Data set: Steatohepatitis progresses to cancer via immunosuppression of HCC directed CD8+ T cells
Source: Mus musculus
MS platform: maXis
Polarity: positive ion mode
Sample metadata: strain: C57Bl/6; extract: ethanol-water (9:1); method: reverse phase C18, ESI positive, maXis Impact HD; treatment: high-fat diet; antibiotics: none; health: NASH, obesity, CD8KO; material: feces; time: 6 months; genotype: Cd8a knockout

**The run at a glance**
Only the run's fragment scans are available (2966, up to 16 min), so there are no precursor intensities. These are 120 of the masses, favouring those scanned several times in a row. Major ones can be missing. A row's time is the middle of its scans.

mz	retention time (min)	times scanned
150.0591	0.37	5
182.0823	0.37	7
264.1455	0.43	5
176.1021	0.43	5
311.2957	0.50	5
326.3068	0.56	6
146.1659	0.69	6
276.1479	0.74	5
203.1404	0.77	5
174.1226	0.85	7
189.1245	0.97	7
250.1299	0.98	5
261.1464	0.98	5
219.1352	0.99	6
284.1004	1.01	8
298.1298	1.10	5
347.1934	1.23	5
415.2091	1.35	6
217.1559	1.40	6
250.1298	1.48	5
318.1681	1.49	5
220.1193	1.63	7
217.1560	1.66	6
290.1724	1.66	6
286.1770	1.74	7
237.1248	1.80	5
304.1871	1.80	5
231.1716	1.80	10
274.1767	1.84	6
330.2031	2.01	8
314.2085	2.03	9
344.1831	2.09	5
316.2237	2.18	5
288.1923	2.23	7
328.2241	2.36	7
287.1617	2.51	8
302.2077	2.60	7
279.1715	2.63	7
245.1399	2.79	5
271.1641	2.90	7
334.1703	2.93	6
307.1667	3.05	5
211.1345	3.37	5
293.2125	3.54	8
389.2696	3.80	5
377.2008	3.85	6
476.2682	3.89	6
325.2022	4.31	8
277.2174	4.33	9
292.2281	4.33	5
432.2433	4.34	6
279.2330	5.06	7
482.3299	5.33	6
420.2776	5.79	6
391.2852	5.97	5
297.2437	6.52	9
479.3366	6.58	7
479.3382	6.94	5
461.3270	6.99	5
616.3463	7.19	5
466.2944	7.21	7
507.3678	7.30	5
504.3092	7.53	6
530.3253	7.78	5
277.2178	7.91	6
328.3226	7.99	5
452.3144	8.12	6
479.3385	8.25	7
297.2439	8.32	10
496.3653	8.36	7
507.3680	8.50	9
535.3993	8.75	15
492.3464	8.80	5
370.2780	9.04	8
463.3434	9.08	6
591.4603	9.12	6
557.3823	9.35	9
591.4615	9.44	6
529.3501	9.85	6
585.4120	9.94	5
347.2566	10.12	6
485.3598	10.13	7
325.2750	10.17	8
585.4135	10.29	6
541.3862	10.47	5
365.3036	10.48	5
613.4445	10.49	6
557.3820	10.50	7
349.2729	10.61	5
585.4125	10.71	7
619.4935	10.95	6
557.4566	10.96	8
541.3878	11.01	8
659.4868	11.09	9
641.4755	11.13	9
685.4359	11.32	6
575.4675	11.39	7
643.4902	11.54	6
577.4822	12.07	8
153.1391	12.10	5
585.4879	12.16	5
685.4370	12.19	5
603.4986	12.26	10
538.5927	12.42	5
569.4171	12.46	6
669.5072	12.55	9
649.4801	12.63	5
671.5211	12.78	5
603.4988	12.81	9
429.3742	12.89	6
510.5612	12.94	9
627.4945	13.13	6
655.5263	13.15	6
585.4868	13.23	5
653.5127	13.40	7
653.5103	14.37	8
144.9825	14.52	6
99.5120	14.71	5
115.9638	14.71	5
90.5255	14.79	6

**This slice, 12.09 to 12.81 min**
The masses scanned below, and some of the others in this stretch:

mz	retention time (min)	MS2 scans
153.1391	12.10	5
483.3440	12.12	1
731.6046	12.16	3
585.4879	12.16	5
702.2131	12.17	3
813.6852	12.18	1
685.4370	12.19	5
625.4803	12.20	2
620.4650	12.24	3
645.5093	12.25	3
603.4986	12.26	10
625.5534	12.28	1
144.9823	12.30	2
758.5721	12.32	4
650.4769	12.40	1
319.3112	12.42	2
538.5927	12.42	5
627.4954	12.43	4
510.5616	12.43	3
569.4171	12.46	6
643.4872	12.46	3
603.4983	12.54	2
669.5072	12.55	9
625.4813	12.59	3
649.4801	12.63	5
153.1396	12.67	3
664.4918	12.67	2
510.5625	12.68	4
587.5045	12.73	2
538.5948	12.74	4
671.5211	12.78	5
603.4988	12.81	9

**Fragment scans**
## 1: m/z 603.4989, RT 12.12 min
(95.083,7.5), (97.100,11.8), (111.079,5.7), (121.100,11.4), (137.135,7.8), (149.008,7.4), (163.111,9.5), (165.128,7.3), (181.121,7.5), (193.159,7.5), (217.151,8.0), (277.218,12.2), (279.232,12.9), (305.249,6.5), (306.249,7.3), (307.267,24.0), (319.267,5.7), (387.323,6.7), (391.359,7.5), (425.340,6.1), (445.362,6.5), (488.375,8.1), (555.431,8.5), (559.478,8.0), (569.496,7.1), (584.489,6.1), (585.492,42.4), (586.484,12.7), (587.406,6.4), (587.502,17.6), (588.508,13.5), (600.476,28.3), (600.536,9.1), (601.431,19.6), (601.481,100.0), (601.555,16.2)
Best ion formula, uncertain: C38H67O5+.

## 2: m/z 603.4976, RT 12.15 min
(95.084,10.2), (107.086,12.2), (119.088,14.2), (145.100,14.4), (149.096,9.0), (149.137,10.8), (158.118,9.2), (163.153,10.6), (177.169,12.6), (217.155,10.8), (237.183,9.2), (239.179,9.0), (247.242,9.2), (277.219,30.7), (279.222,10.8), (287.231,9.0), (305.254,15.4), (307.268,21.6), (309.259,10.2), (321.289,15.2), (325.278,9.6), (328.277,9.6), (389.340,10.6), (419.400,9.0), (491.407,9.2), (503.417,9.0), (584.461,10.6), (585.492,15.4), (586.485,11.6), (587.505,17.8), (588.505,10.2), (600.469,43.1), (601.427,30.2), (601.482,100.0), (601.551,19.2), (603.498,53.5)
Best ion formula, uncertain: C38H67O5+.

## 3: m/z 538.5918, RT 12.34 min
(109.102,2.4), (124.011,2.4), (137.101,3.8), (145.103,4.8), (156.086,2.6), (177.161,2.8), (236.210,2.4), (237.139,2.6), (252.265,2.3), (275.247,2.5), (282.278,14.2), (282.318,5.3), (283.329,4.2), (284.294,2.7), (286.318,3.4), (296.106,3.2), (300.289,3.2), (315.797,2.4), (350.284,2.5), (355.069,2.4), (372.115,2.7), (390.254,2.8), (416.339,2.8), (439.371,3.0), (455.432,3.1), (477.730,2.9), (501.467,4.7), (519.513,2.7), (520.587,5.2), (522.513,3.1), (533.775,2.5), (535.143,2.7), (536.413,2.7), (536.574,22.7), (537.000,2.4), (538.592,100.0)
Fragments with one fitting formula: 109.102 C8H13+. Candidate ion formulas, none certain: C36H76NO+ 0.22.

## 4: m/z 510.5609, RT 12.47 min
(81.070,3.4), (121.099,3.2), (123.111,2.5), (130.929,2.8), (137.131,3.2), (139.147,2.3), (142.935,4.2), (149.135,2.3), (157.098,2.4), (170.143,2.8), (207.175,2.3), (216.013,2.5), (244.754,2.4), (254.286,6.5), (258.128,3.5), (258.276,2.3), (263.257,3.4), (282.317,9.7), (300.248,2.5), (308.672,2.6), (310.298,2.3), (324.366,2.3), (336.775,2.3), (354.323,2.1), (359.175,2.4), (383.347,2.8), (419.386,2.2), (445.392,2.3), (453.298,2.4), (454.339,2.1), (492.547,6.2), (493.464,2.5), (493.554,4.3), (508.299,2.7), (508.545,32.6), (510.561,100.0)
Best ion formula, uncertain: C34H72NO+.

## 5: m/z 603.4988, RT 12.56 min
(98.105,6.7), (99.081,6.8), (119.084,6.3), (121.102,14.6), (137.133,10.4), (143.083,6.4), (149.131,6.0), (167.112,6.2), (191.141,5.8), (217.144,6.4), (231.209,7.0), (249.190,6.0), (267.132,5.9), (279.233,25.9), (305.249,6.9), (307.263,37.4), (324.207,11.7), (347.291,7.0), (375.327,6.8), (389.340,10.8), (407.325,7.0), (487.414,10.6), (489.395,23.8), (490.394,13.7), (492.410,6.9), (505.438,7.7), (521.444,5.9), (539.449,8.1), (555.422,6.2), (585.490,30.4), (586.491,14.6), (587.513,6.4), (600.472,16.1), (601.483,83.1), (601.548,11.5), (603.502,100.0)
Best ion formula, uncertain: C38H67O5+. Estimated probability 0.83.
Candidates for C38H66O5 [M+H]+, with the chance of each:
0.15 1-(3-hexadecanoyl-2,4,6-trihydroxyphenyl)hexadecan-1-one, CCCCCCCCCCCCCCCC(=O)c1c(O)cc(O)c(C(=O)CCCCCCCCCCCCCCC)c1O
0.85 none of these
Peak assignments:
99.081: C6H11O+
119.084: C9H11+
121.102: C9H13+
137.133: C10H17+
149.131: C11H17+
191.141: C13H19O+
217.144: C11H21O4+
231.209: C17H27+
279.233: C18H31O2+
305.249: C20H33O2+
307.263: C20H35O2+
347.291: C23H39O2+
375.327: C25H43O2+
389.340: C26H45O2+
487.414: C32H55O3+ (C6H12O2 lost)
489.395: C31H53O4+ (C7H14O lost)
505.438: C36H57O+
539.449: C36H59O3+
585.490: C38H65O4+ (H2O lost)
603.502: C38H67O5+ (precursor)

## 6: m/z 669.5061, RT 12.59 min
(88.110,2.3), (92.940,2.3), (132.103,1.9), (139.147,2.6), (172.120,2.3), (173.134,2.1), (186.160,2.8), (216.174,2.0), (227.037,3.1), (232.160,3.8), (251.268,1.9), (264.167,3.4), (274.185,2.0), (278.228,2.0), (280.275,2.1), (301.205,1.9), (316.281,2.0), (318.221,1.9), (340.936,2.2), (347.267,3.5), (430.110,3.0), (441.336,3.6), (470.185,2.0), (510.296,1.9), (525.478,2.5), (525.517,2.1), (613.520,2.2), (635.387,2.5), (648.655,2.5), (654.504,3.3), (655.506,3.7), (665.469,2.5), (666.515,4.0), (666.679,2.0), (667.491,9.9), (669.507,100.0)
Fragments with one fitting formula: 139.147 C10H19+, 88.110 C5H14N+.

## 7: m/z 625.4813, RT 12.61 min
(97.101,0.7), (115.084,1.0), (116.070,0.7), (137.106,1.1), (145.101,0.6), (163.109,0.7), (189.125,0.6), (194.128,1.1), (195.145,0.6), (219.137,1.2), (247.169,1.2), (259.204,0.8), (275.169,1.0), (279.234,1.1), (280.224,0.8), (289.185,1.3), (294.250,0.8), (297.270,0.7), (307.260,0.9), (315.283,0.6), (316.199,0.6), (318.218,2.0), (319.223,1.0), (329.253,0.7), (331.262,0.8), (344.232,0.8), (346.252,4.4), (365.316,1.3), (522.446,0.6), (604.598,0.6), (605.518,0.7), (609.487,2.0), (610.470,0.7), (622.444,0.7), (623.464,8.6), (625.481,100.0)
Ion formula C38H66NaO5+; adduct and structure open. This ion alone may not settle the call.

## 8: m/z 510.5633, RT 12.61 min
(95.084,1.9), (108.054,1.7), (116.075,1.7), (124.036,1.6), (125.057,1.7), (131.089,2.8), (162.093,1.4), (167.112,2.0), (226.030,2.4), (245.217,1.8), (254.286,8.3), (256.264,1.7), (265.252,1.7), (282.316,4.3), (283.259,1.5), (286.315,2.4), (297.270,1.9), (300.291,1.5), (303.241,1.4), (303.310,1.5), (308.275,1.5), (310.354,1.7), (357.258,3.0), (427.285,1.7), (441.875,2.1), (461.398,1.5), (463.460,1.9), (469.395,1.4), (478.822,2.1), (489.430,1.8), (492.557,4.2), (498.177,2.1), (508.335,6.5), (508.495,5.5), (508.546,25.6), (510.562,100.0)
Ion formula C34H72NO+; adduct and structure open. A better scan would help confirm this.

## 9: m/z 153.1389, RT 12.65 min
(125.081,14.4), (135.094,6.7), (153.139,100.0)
Best ion formula, uncertain: C9H17N2+. A better scan would help confirm this.

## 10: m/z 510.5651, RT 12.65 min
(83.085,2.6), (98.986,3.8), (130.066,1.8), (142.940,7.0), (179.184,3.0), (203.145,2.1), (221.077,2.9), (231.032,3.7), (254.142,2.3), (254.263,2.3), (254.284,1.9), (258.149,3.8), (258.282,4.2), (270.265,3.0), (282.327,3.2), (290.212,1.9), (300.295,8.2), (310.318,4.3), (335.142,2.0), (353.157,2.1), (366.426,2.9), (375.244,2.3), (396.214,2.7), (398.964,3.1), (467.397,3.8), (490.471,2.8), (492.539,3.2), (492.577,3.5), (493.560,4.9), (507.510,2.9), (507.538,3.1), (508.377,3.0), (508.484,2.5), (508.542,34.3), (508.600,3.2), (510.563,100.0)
Ion formula C34H72NO+; adduct and structure open. A better scan would help confirm this.

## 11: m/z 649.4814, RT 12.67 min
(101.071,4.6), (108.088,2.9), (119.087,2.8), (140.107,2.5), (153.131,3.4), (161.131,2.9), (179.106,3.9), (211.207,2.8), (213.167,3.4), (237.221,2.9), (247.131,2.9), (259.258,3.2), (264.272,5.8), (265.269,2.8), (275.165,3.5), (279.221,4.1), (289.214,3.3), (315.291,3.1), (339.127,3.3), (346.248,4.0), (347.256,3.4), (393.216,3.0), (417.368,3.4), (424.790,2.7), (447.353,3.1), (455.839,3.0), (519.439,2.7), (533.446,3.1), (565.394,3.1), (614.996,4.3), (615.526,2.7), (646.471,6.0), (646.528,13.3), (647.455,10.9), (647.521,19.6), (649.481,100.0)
Fragments with one fitting formula: 101.071 C4H9N2O+.

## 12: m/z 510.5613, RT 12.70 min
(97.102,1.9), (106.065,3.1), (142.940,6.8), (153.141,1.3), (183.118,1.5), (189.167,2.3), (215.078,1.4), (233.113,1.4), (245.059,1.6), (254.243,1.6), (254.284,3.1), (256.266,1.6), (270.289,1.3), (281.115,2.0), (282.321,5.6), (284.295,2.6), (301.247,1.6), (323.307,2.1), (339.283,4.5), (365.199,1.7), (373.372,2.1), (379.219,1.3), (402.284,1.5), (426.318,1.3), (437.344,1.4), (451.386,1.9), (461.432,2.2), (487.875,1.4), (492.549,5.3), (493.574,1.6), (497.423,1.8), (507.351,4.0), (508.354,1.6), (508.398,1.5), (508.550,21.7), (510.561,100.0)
Best ion formula, uncertain: C34H72NO+.

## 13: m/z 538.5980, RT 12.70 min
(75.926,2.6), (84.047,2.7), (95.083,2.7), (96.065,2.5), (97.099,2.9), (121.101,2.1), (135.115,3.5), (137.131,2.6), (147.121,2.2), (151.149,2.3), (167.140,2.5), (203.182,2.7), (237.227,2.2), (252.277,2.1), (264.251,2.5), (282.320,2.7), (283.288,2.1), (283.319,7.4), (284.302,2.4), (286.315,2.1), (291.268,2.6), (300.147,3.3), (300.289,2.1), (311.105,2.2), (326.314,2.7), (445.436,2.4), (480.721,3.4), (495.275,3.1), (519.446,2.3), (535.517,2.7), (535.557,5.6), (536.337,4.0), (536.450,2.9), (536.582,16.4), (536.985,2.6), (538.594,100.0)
Fragments with one fitting formula: 151.149 C11H19+, 97.099 C7H13+.

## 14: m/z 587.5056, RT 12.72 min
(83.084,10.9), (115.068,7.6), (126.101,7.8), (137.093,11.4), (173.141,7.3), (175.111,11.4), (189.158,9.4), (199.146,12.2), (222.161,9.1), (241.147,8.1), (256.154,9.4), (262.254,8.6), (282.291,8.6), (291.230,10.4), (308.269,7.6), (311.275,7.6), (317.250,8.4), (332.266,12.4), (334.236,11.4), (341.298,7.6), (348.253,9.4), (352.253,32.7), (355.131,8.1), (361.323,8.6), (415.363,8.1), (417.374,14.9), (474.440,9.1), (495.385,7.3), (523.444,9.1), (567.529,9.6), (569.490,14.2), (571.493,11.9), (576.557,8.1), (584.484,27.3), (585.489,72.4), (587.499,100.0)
Best ion formula, uncertain: C38H67O4+. A better scan would help confirm this.

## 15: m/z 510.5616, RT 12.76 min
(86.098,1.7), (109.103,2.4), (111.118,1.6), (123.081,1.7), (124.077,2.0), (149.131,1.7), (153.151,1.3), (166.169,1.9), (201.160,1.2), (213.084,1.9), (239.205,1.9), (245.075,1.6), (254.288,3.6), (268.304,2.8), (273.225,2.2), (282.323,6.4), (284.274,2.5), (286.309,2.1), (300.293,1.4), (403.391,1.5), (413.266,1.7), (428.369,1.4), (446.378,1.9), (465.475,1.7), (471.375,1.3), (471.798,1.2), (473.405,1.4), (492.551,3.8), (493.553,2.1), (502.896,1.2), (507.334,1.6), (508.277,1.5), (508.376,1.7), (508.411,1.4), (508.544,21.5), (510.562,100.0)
Losses from the precursor: H2O to 492.551. Candidate ion formulas, none certain: C34H72NO+ 0.62. The first would be C34H71NO as [M+H]+. Under C34H72NO+: fragments: 492.551 C34H70N+, 286.309 C18H40NO+, 111.118 C8H15+, 109.103 C8H13+, 86.098 C5H12N+.

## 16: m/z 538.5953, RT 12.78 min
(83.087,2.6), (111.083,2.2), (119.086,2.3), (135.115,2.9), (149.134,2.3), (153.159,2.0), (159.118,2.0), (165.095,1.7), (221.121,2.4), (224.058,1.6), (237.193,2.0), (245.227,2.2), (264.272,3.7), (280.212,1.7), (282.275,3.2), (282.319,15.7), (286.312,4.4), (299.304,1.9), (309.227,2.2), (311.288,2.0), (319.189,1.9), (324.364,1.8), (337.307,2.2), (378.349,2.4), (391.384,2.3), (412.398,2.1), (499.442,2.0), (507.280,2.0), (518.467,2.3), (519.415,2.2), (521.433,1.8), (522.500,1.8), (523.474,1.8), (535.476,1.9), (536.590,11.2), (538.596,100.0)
Fragments with one fitting formula: 149.134 C11H17+, 119.086 C9H11+, 83.087 C6H11+.

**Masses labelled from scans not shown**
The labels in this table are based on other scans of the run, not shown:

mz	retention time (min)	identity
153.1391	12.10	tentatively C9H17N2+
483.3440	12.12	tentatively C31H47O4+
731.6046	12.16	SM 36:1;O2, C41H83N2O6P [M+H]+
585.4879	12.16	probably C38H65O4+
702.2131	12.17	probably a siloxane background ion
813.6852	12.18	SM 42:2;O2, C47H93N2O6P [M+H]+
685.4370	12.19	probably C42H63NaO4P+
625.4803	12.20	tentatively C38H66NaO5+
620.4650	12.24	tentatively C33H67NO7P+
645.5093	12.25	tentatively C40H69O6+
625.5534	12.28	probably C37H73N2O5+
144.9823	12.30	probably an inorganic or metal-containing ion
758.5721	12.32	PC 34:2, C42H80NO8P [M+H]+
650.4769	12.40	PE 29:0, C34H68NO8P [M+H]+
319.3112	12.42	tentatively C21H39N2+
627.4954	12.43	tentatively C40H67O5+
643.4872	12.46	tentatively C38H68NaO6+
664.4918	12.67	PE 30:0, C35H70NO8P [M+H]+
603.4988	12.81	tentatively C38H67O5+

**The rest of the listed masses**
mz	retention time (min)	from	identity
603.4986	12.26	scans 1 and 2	tentatively C38H67O5+
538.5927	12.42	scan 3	unlabelled
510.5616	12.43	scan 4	tentatively C34H72NO+
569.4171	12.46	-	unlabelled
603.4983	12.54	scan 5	tentatively C38H67O5+
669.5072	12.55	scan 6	unlabelled
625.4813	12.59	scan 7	probably C38H66NaO5+
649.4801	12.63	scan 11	unlabelled
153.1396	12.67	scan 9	tentatively C9H17N2+
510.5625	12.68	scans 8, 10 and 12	probably C34H72NO+
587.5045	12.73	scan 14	tentatively C38H67O4+
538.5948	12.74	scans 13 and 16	unlabelled
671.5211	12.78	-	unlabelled